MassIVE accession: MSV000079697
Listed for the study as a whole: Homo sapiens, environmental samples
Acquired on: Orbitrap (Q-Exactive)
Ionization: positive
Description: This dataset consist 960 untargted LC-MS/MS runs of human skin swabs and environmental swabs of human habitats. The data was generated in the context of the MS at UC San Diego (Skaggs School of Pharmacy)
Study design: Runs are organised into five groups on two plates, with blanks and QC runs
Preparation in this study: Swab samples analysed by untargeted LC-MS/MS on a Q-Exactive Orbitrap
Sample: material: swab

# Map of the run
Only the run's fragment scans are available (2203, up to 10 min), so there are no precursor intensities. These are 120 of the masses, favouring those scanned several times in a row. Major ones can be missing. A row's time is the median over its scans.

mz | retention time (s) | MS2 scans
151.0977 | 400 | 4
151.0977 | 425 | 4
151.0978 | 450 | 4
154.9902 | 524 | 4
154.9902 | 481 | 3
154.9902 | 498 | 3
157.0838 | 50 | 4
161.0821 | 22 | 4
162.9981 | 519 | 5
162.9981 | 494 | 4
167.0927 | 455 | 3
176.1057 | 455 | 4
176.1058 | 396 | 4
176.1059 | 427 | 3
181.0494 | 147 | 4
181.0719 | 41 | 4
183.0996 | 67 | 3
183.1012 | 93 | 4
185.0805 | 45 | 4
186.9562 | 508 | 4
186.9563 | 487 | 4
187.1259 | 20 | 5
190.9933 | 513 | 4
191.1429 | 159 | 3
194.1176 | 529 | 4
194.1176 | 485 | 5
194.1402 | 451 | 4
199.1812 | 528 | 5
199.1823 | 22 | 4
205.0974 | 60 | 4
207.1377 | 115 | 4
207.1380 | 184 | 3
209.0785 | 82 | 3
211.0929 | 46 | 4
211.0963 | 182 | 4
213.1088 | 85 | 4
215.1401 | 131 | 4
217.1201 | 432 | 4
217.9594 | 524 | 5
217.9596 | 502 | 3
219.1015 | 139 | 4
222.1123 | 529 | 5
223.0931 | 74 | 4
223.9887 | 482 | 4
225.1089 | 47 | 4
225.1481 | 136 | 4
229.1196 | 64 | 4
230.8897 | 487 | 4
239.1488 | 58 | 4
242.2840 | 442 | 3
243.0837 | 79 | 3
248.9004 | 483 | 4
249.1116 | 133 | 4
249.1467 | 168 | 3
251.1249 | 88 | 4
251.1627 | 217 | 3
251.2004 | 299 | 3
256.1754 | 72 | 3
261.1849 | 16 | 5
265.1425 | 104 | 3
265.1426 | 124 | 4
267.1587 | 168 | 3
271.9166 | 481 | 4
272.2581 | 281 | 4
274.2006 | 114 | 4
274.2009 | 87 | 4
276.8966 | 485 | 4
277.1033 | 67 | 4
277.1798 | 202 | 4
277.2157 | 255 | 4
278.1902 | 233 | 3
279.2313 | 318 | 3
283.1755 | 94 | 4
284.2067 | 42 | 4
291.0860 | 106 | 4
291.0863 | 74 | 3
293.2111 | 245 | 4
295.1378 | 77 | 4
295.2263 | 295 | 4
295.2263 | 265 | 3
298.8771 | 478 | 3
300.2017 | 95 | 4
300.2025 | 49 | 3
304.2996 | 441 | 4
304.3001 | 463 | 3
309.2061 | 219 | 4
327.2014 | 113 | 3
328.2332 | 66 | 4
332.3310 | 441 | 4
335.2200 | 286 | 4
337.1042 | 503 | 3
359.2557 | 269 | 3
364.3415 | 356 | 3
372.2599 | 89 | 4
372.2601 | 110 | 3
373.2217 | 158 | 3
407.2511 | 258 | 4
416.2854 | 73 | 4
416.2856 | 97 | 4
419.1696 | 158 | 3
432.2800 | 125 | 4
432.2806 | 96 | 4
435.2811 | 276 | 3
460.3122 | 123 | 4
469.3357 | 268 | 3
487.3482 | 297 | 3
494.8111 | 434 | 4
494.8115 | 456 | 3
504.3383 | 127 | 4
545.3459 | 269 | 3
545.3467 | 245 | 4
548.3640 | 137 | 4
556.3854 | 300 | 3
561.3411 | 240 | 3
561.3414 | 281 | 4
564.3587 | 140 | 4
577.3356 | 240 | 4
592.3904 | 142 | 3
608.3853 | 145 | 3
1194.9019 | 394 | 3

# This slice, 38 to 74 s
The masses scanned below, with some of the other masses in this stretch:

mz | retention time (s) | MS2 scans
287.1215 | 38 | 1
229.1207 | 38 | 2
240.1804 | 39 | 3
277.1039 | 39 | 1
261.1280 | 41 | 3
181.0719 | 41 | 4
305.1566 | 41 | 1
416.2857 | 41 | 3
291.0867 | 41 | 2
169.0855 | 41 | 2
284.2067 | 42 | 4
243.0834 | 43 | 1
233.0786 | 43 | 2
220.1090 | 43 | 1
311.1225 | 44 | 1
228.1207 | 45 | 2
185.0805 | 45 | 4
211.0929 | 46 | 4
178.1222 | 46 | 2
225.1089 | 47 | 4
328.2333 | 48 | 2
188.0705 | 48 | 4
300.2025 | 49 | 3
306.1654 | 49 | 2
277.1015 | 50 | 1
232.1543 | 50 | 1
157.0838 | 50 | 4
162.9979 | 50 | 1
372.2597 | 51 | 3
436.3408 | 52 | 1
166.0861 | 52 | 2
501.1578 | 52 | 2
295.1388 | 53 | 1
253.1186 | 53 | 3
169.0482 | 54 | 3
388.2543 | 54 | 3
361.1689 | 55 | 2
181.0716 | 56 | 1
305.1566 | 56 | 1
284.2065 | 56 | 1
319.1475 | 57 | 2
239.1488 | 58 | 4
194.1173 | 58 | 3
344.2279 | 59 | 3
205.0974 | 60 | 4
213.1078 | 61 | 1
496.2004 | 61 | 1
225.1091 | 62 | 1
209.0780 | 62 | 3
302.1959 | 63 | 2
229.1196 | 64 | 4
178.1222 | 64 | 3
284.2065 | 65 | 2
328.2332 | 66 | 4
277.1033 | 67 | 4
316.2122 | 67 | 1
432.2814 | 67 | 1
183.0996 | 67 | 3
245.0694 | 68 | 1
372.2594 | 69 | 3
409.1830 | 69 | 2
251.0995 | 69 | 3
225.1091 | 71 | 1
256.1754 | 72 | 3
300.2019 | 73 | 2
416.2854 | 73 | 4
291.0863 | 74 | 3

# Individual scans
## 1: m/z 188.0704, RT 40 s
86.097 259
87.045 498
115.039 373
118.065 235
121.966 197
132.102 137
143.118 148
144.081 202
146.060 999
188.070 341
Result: Composition C11H10NO2+; not identified further.

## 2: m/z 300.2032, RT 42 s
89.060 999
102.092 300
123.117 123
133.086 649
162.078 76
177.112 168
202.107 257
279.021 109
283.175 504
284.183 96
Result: Composition C12H30NO7+; not identified further. Confidence 1.00. Likely class: Organooxygen compounds.
Fragment ions:
89.060 C4H9O2+
123.117 C9H15+
133.086 C6H13O3+
202.107 C9H16NO4+
283.175 C12H27O7+ (loss of NH3)

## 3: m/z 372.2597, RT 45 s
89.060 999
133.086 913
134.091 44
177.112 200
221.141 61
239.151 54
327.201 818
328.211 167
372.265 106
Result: Likely formula C16H34O8 ([M+NH4]+, ion C16H38NO8+). Confidence 0.94. Likely class: Organooxygen compounds.
Chance of each structure for C16H34O8 [M+NH4]+:
CCOCCOCCOCCOCCOCCOCCOCCO 0.20
not listed 0.80
Fragment ions:
89.060 C4H9O2+
133.086 C6H13O3+
177.112 C8H17O4+
239.151 C10H23O6+ (loss of C6H15NO2)
327.201 C14H31O8+ (loss of C2H7N)

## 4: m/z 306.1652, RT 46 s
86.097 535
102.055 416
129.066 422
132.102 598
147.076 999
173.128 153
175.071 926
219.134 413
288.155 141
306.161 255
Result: Likely formula C12H23N3O6 ([M+H]+, ion C12H24N3O6+). Confidence 0.99. Likely class: Polypeptides.
Chance of each structure for C12H23N3O6 [M+H]+:
Ser-Ser-Leu, CC(C)CC(NC(=O)C(CO)NC(=O)C(N)CO)C(=O)O 0.49
Ser-Ser-Ile, CCC(C)C(NC(=O)C(CO)NC(=O)C(N)CO)C(=O)O 0.10
not listed 0.41
Fragment ions:
86.097 C5H12N+
102.055 C4H8NO2+
129.066 C5H9N2O2+ (loss of C7H15NO4)
132.102 C6H14NO2+ (loss of C6H10N2O4)
147.076 C5H11N2O3+ (loss of C7H13NO3)
173.128 C8H17N2O2+ (loss of C4H7NO4)
175.071 C6H11N2O4+ (loss of C6H13NO2)
219.134 C9H19N2O4+ (loss of C3H5NO2)
288.155 C12H22N3O5+ (loss of H2O)

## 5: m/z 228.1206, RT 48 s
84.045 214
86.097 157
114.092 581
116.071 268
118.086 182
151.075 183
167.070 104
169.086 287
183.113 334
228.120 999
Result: [M+Na]+ of C9H19NO4; best candidate, uncertain: Dexpanthenol, CC(C)(CO)C(O)C(=O)NCCCO. Another ion of the same compound would help confirm this. Confidence 0.52.
Fragment ions:
84.045 C4H6NO+
86.097 C5H12N+ (loss of C4H7NaO4)
114.092 C6H12NO+ (loss of C3H7NaO3)
116.071 C5H10NO2+ (loss of C4H9NaO2)
118.086 C5H12NO2+ (loss of C4H7NaO2)
151.075 C9H11O2+
169.086 C9H13O3+
228.120 C9H19NNaO4+ precursor

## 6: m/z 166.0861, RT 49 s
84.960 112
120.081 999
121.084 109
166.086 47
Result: Composition C9H12NO2+; not identified further. Confidence 1.00.
Fragment ions:
120.081 C8H10N+ (loss of CH2O2)
166.086 C9H12NO2+ precursor

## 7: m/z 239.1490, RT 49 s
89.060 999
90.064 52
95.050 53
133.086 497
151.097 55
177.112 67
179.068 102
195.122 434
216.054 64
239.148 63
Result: Composition C10H23O6+; not identified further. Possibly formed in the source. Confidence 0.98.
Fragment ions:
89.060 C4H9O2+ (loss of C6H14O4)
95.050 C6H7O+
133.086 C6H13O3+ (loss of C4H10O3)
151.097 C6H15O4+ (loss of C4H8O2)
177.112 C8H17O4+ (loss of C2H6O2)
195.122 C8H19O5+ (loss of C2H4O)
239.148 C10H23O6+ precursor

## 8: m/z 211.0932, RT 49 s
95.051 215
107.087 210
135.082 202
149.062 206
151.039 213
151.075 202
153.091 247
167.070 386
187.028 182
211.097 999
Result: Formula: undetermined. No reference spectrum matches.

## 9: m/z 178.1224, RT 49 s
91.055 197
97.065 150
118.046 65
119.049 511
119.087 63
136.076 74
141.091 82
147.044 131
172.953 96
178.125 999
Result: Mass differences fit C3H6 to 136.076, C3H9N to 119.049. Small ions: 97.065 C6H9O+, 91.055 C7H7+. Commonly read as 91.055 (benzyl or tropylium), though other structures fit. Tentative formulas, best first: C11H16NO+, score 0.24. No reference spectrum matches.

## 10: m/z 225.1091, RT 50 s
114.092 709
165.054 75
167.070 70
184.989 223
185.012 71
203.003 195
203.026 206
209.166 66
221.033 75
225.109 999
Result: Tentative composition C10H18NaO4+. A better scan would help confirm this. Much of the strong signal is not assigned to this ion.

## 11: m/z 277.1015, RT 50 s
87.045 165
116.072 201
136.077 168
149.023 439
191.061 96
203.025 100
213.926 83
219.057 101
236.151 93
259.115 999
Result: Small ions: 87.045 C4H7O2+. Formula: undetermined. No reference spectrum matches.

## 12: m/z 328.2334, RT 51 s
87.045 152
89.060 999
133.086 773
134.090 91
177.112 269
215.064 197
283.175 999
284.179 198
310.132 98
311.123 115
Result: Likely formula C14H30O7 ([M+NH4]+, ion C14H34NO7+). Confidence 0.90. Likely class: Organooxygen compounds.
Chance of each structure for C14H30O7 [M+NH4]+:
CCOCCOCCOCCOCCOCCOCCO 0.12
CCC(O)COCCOCCOCCOCCOCCO 0.03
not listed 0.85
Fragment ions:
89.060 C4H9O2+
133.086 C6H13O3+
177.112 C8H17O4+
283.175 C12H27O7+ (loss of C2H7N)

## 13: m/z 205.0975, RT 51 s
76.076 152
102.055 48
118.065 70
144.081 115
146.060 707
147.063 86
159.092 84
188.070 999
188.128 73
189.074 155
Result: Putatively Tryptophan (C11H12N2O2, [M+H]+): NC(Cc1c[nH]c2ccccc12)C(=O)O The isomer O=C(O)CNCc1c[nH]c2ccccc12 fits about as well. Compound class: Indoles and derivatives.
Fragment ions:
118.065 C8H8N+ (loss of C3H5NO2)
144.081 C10H10N+ (loss of CH3NO2)
146.060 C9H8NO+ (loss of C2H5NO)
159.092 C10H11N2+ (loss of CH2O2)
188.070 C11H10NO2+ (loss of NH3)

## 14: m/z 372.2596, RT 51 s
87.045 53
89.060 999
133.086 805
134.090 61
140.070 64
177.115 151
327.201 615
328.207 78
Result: Likely formula C16H34O8 ([M+NH4]+, ion C16H38NO8+). Confidence 0.95. Likely class: Organooxygen compounds.
Fragment ions:
89.060 C4H9O2+
133.086 C6H13O3+
177.115 C11H15NO+•
327.201 C14H31O8+ (loss of C2H7N)

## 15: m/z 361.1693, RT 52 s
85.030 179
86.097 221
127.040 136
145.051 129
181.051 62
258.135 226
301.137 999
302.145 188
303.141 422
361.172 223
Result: Small ions: 86.097 C5H12N+. Commonly read as 86.097 (leucine or isoleucine immonium), though other structures fit. Tentative formulas, best first: C18H25N4O2S+, score 0.16. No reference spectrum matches.

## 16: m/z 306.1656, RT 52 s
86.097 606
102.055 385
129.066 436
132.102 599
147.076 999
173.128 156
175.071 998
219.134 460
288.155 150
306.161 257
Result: Likely formula C12H23N3O6 ([M+H]+, ion C12H24N3O6+). Confidence 0.99.
Chance of each structure for C12H23N3O6 [M+H]+:
Ser-Ser-Leu, CC(C)CC(NC(=O)C(CO)NC(=O)C(N)CO)C(=O)O 0.49
Ser-Ser-Ile, CCC(C)C(NC(=O)C(CO)NC(=O)C(N)CO)C(=O)O 0.10
not listed 0.41
Fragment ions:
86.097 C5H12N+
102.055 C4H8NO2+
129.066 C5H9N2O2+ (loss of C7H15NO4)
132.102 C6H14NO2+ (loss of C6H10N2O4)
147.076 C5H11N2O3+ (loss of C7H13NO3)
173.128 C8H17N2O2+ (loss of C4H7NO4)
175.071 C6H11N2O4+ (loss of C6H13NO2)
219.134 C9H19N2O4+ (loss of C3H5NO2)
288.155 C12H22N3O5+ (loss of H2O)

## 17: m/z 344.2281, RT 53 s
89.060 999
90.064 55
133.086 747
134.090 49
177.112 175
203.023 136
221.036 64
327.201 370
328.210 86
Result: Best structure, with high confidence: heptaethylene glycol, OCCOCCOCCOCCOCCOCCOCCO (C14H30O8, [M+NH4]+). Confidence 0.95. Likely class: Organooxygen compounds.
Chance of each structure for C14H30O8 [M+NH4]+:
heptaethylene glycol, OCCOCCOCCOCCOCCOCCOCCO 0.95
not listed 0.05
Fragment ions:
89.060 C4H9O2+ (piece *CCOCCO)
133.086 C6H13O3+ (piece *CCOCCOCCO)
177.112 C8H17O4+ (piece *CCOCCOCCOCCO)
327.201 C14H31O8+ (loss of NH3)

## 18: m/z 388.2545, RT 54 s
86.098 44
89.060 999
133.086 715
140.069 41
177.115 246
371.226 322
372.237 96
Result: Composition C16H38NO9+; not identified further. Confidence 0.99. Likely class: Organooxygen compounds.
Fragment ions:
89.060 C4H9O2+
133.086 C6H13O3+
177.115 C11H15NO+•
371.226 C16H35O9+ (loss of NH3)

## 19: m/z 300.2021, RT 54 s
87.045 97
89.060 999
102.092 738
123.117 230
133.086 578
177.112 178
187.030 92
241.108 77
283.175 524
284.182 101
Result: Composition C12H30NO7+; not identified further. Confidence 1.00. Likely class: Organooxygen compounds.
Fragment ions:
89.060 C4H9O2+
123.117 C9H15+
133.086 C6H13O3+
283.175 C12H27O7+ (loss of NH3)

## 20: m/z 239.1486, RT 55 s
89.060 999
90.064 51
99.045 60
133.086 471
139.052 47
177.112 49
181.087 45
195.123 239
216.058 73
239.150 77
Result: Composition C10H23O6+; not identified further. Possibly formed in the source. Confidence 0.99.
Fragment ions:
89.060 C4H9O2+ (loss of C6H14O4)
99.045 C5H7O2+
133.086 C6H13O3+ (loss of C4H10O3)
177.112 C8H17O4+ (loss of C2H6O2)
195.123 C8H19O5+ (loss of C2H4O)
239.150 C10H23O6+ precursor

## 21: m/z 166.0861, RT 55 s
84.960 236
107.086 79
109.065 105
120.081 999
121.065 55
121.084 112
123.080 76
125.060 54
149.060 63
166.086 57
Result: Likely formula C9H11NO2 ([M+H]+, ion C9H12NO2+). Confidence 0.99.
Chance of each structure for C9H11NO2 [M+H]+:
Phenylalanine, NC(Cc1ccccc1)C(=O)O 0.42
not listed 0.58
Fragment ions:
107.086 C8H11+ (loss of CHNO2)
109.065 C7H9O+ (loss of C2H3NO)
120.081 C8H10N+ (loss of CH2O2)
121.065 C8H9O+ (loss of CH3NO)
125.060 C7H9O2+ (loss of C2H3N)
149.060 C9H9O2+ (loss of NH3)
166.086 C9H12NO2+ precursor

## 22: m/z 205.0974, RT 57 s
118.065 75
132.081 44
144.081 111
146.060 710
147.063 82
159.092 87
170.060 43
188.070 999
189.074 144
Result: [M+H]+, C11H12N2O2, NC(Cc1c[nH]c2ccccc12)C(=O)O, Tryptophan [level 2] Alternative with the same formula: O=C(O)CNCc1c[nH]c2ccccc12. (Organoheterocyclic compounds > Indoles and derivatives).
Fragment ions:
118.065 C8H8N+ (loss of C3H5NO2)
132.081 C9H10N+ (loss of C2H3NO2)
144.081 C10H10N+ (loss of CH3NO2)
146.060 C9H8NO+ (loss of C2H5NO)
159.092 C10H11N2+ (loss of CH2O2)
170.060 C11H8NO+ (loss of H2O + NH3)
188.070 C11H10NO2+ (loss of NH3)

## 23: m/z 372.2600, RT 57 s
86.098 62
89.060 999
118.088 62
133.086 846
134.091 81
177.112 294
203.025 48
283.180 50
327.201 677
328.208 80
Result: Likely formula C16H34O8 ([M+NH4]+, ion C16H38NO8+). Confidence 0.95. Likely class: Organooxygen compounds.
Fragment ions:
89.060 C4H9O2+
133.086 C6H13O3+
177.112 C8H17O4+
327.201 C14H31O8+ (loss of C2H7N)

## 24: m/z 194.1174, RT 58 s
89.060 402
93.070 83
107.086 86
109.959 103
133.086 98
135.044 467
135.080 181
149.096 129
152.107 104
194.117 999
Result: Composition C11H16NO2+; not identified further. Confidence 1.00.
Fragment ions:
93.070 C7H9+ (loss of C4H7NO2)
107.086 C8H11+ (loss of C3H5NO2)
135.044 C8H7O2+ (loss of C3H9N)
135.080 C9H11O+ (loss of C2H5NO)
149.096 C10H13O+ (loss of CH3NO)
152.107 C9H14NO+ (loss of C2H2O)
194.117 C11H16NO2+ precursor

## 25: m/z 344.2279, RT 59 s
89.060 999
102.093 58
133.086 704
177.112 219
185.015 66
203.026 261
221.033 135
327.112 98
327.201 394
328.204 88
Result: Best structure, with high confidence: heptaethylene glycol, OCCOCCOCCOCCOCCOCCOCCO (C14H30O8, [M+NH4]+). Confidence 0.93. Likely class: Organooxygen compounds.
Chance of each structure for C14H30O8 [M+NH4]+:
heptaethylene glycol, OCCOCCOCCOCCOCCOCCOCCO 0.93
not listed 0.07
Fragment ions:
89.060 C4H9O2+ (piece *CCOCCO)
133.086 C6H13O3+ (piece *CCOCCOCCO)
177.112 C8H17O4+ (piece *CCOCCOCCOCCO)
327.201 C14H31O8+ (loss of NH3)

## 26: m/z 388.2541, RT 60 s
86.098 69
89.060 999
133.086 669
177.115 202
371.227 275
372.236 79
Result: Composition C16H38NO9+; not identified further. Confidence 0.99. Likely class: Organooxygen compounds.
Fragment ions:
89.060 C4H9O2+
133.086 C6H13O3+
177.115 C11H15NO+•
371.227 C16H35O9+ (loss of NH3)

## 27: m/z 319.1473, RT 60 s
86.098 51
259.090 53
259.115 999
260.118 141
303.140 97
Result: Tentative formulas, best first: C17H23N2O2S+, score 0.15. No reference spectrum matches.

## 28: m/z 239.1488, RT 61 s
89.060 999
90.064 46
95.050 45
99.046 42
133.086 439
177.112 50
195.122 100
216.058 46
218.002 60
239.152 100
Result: Composition C10H23O6+; not identified further. Confidence 0.99. Likely class: Organooxygen compounds. Possibly formed in the source.
Fragment ions:
89.060 C4H9O2+ (loss of C6H14O4)
95.050 C6H7O+
133.086 C6H13O3+ (loss of C4H10O3)
177.112 C8H17O4+ (loss of C2H6O2)
195.122 C8H19O5+ (loss of C2H4O)
239.152 C10H23O6+ precursor

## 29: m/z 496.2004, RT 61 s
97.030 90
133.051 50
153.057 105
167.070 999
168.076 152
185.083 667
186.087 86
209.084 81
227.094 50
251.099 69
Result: Composition C20H34NO13+; not identified further. Confidence 1.00. Likely class: Organooxygen compounds.
Fragment ions:
153.057 C11H7N+•
167.070 C9H11O3+
185.083 C12H11NO+•

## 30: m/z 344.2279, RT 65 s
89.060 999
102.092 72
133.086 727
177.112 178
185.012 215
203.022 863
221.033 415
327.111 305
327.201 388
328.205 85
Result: Best structure, with high confidence: heptaethylene glycol, OCCOCCOCCOCCOCCOCCOCCO (C14H30O8, [M+NH4]+). Confidence 1.00. Likely class: Organooxygen compounds.
Chance of each structure for C14H30O8 [M+NH4]+:
heptaethylene glycol, OCCOCCOCCOCCOCCOCCOCCO 1.00
not listed 0.00
Fragment ions:
89.060 C4H9O2+ (piece *CCOCCO)
133.086 C6H13O3+ (piece *CCOCCOCCO)
177.112 C8H17O4+ (piece *CCOCCOCCOCCO)
327.201 C14H31O8+ (loss of NH3)

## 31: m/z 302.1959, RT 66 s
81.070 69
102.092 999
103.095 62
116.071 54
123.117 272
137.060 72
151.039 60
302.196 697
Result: [M+H]+ of C15H27NO5; best candidate, uncertain: CC1(C)CC(OC(=O)CCC(=O)O)CC(C)(C)N1CCO. Confidence 0.64.
Chance of each structure for C15H27NO5 [M+H]+:
CC1(C)CC(OC(=O)CCC(=O)O)CC(C)(C)N1CCO 0.64
CC1(C)CC(O)CC(C)(C)N1CCOC(=O)CCC(=O)O 0.05
CCON1C(C)(C)CC(OC(=O)CCC(=O)O)CC1(C)C 0.04
CC(O)N1C(C)(C)CC(OC(=O)CCC(=O)O)CC1(C)C 0.03
not listed 0.24
Fragment ions:
81.070 C6H9+
102.092 C5H12NO+
116.071 C5H10NO2+ (loss of C10H18O3)
123.117 C9H15+ (loss of C6H13NO5)
137.060 C8H9O2+
151.039 C8H7O3+
302.196 C15H28NO5+ precursor

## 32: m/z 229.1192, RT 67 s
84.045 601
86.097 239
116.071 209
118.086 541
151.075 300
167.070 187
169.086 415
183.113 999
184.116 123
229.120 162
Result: Likely formula C10H16N2O4 ([M+H]+, ion C10H17N2O4+). A better scan would help confirm this. Confidence 0.70.
Fragment ions:
84.045 C4H6NO+ (loss of C6H11NO3)
86.097 C5H12N+ (loss of C5H5NO4)
116.071 C5H10NO2+ (loss of C5H7NO2)
118.086 C5H12NO2+ (loss of C5H5NO2)
151.075 C9H11O2+ (loss of CH6N2O2)
167.070 C9H11O3+ (loss of CH6N2O)
169.086 C9H13O3+ (loss of CH4N2O)
183.113 C9H15N2O2+ (loss of CH2O2)
229.120 C10H17N2O4+ precursor

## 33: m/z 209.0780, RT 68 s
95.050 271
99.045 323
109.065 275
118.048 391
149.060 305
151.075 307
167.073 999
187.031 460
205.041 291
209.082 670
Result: Small ions: 109.065 C7H9O+, 99.045 C5H7O2+, 95.050 C6H7O+. Formula: undetermined. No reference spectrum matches.

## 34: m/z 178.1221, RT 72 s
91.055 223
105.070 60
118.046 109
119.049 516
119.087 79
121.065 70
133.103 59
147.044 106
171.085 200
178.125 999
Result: Mass differences fit C3H9N to 119.049. Small ions: 105.070 C8H9+, 91.055 C7H7+. Commonly read as 91.055 (benzyl or tropylium), though other structures fit. Formula: undetermined. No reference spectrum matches.

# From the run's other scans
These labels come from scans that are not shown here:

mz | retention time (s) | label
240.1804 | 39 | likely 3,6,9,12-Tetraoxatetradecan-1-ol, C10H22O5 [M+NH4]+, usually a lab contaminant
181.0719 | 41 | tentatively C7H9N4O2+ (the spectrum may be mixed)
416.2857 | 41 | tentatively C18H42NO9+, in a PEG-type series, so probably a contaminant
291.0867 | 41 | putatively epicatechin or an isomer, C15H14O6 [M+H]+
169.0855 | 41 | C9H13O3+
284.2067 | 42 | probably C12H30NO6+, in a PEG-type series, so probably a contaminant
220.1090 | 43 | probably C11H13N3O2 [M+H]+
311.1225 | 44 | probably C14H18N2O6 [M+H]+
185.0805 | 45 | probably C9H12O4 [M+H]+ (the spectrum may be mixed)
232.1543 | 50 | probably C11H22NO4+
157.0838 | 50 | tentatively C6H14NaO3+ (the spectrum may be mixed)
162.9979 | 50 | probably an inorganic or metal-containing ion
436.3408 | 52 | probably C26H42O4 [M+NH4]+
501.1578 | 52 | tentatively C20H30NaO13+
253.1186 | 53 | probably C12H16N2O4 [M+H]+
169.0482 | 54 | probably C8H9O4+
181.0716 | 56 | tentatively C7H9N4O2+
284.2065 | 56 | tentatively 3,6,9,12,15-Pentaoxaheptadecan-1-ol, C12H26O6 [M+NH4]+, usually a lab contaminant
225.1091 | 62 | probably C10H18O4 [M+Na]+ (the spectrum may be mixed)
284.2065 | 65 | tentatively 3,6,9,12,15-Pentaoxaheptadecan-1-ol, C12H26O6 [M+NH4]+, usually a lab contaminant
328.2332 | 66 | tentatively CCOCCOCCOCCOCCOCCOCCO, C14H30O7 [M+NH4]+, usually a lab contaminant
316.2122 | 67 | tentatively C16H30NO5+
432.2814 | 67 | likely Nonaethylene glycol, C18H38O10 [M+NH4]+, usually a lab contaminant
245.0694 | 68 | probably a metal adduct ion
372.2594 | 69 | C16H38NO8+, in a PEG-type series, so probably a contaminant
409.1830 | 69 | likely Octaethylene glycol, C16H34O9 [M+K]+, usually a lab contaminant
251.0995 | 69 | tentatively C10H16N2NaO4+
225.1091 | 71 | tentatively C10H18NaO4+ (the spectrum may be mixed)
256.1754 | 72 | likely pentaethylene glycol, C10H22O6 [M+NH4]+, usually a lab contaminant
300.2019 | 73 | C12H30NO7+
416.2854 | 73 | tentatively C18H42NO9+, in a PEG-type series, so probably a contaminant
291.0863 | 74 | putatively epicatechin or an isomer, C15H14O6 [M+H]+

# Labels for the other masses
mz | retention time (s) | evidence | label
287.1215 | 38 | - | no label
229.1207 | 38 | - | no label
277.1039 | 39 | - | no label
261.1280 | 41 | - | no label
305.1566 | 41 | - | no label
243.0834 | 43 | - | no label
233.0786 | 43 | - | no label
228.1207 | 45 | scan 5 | tentatively Dexpanthenol, C9H19NO4 [M+Na]+
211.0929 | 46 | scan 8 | no label
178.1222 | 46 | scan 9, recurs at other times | no label (perhaps background, or a peak's tail)
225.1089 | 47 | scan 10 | tentatively C10H18NaO4+ (the spectrum may be mixed)
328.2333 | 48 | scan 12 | probably C14H30O7 [M+NH4]+, in a PEG-type series, so probably a contaminant
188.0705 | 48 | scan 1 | probably C11H10NO2+
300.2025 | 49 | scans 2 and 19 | C12H30NO7+
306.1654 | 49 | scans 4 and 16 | probably C12H23N3O6 [M+H]+
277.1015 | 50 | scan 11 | no label
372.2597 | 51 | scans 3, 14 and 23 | probably C16H34O8 [M+NH4]+, in a PEG-type series, so probably a contaminant
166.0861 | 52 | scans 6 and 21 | probably C9H11NO2 [M+H]+
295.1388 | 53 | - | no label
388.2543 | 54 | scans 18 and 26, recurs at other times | C16H38NO9+ (perhaps background, or a peak's tail)
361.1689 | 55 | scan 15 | no label
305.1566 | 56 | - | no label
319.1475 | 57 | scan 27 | no label
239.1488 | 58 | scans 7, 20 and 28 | C10H23O6+
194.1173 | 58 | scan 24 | C11H16NO2+
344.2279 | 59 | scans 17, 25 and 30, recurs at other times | heptaethylene glycol, C14H30O8 [M+NH4]+, usually a lab contaminant (perhaps background, or a peak's tail)
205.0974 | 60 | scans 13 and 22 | putatively Tryptophan or an isomer, C11H12N2O2 [M+H]+
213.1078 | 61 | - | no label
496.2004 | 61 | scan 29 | C20H34NO13+
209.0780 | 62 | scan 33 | no label
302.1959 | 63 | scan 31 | tentatively CC1(C)CC(OC(=O)CCC(=O)O)CC(C)(C)N1CCO, C15H27NO5 [M+H]+, usually a lab contaminant
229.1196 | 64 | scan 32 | probably C10H16N2O4 [M+H]+
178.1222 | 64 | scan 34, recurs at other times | no label (perhaps background, or a peak's tail)
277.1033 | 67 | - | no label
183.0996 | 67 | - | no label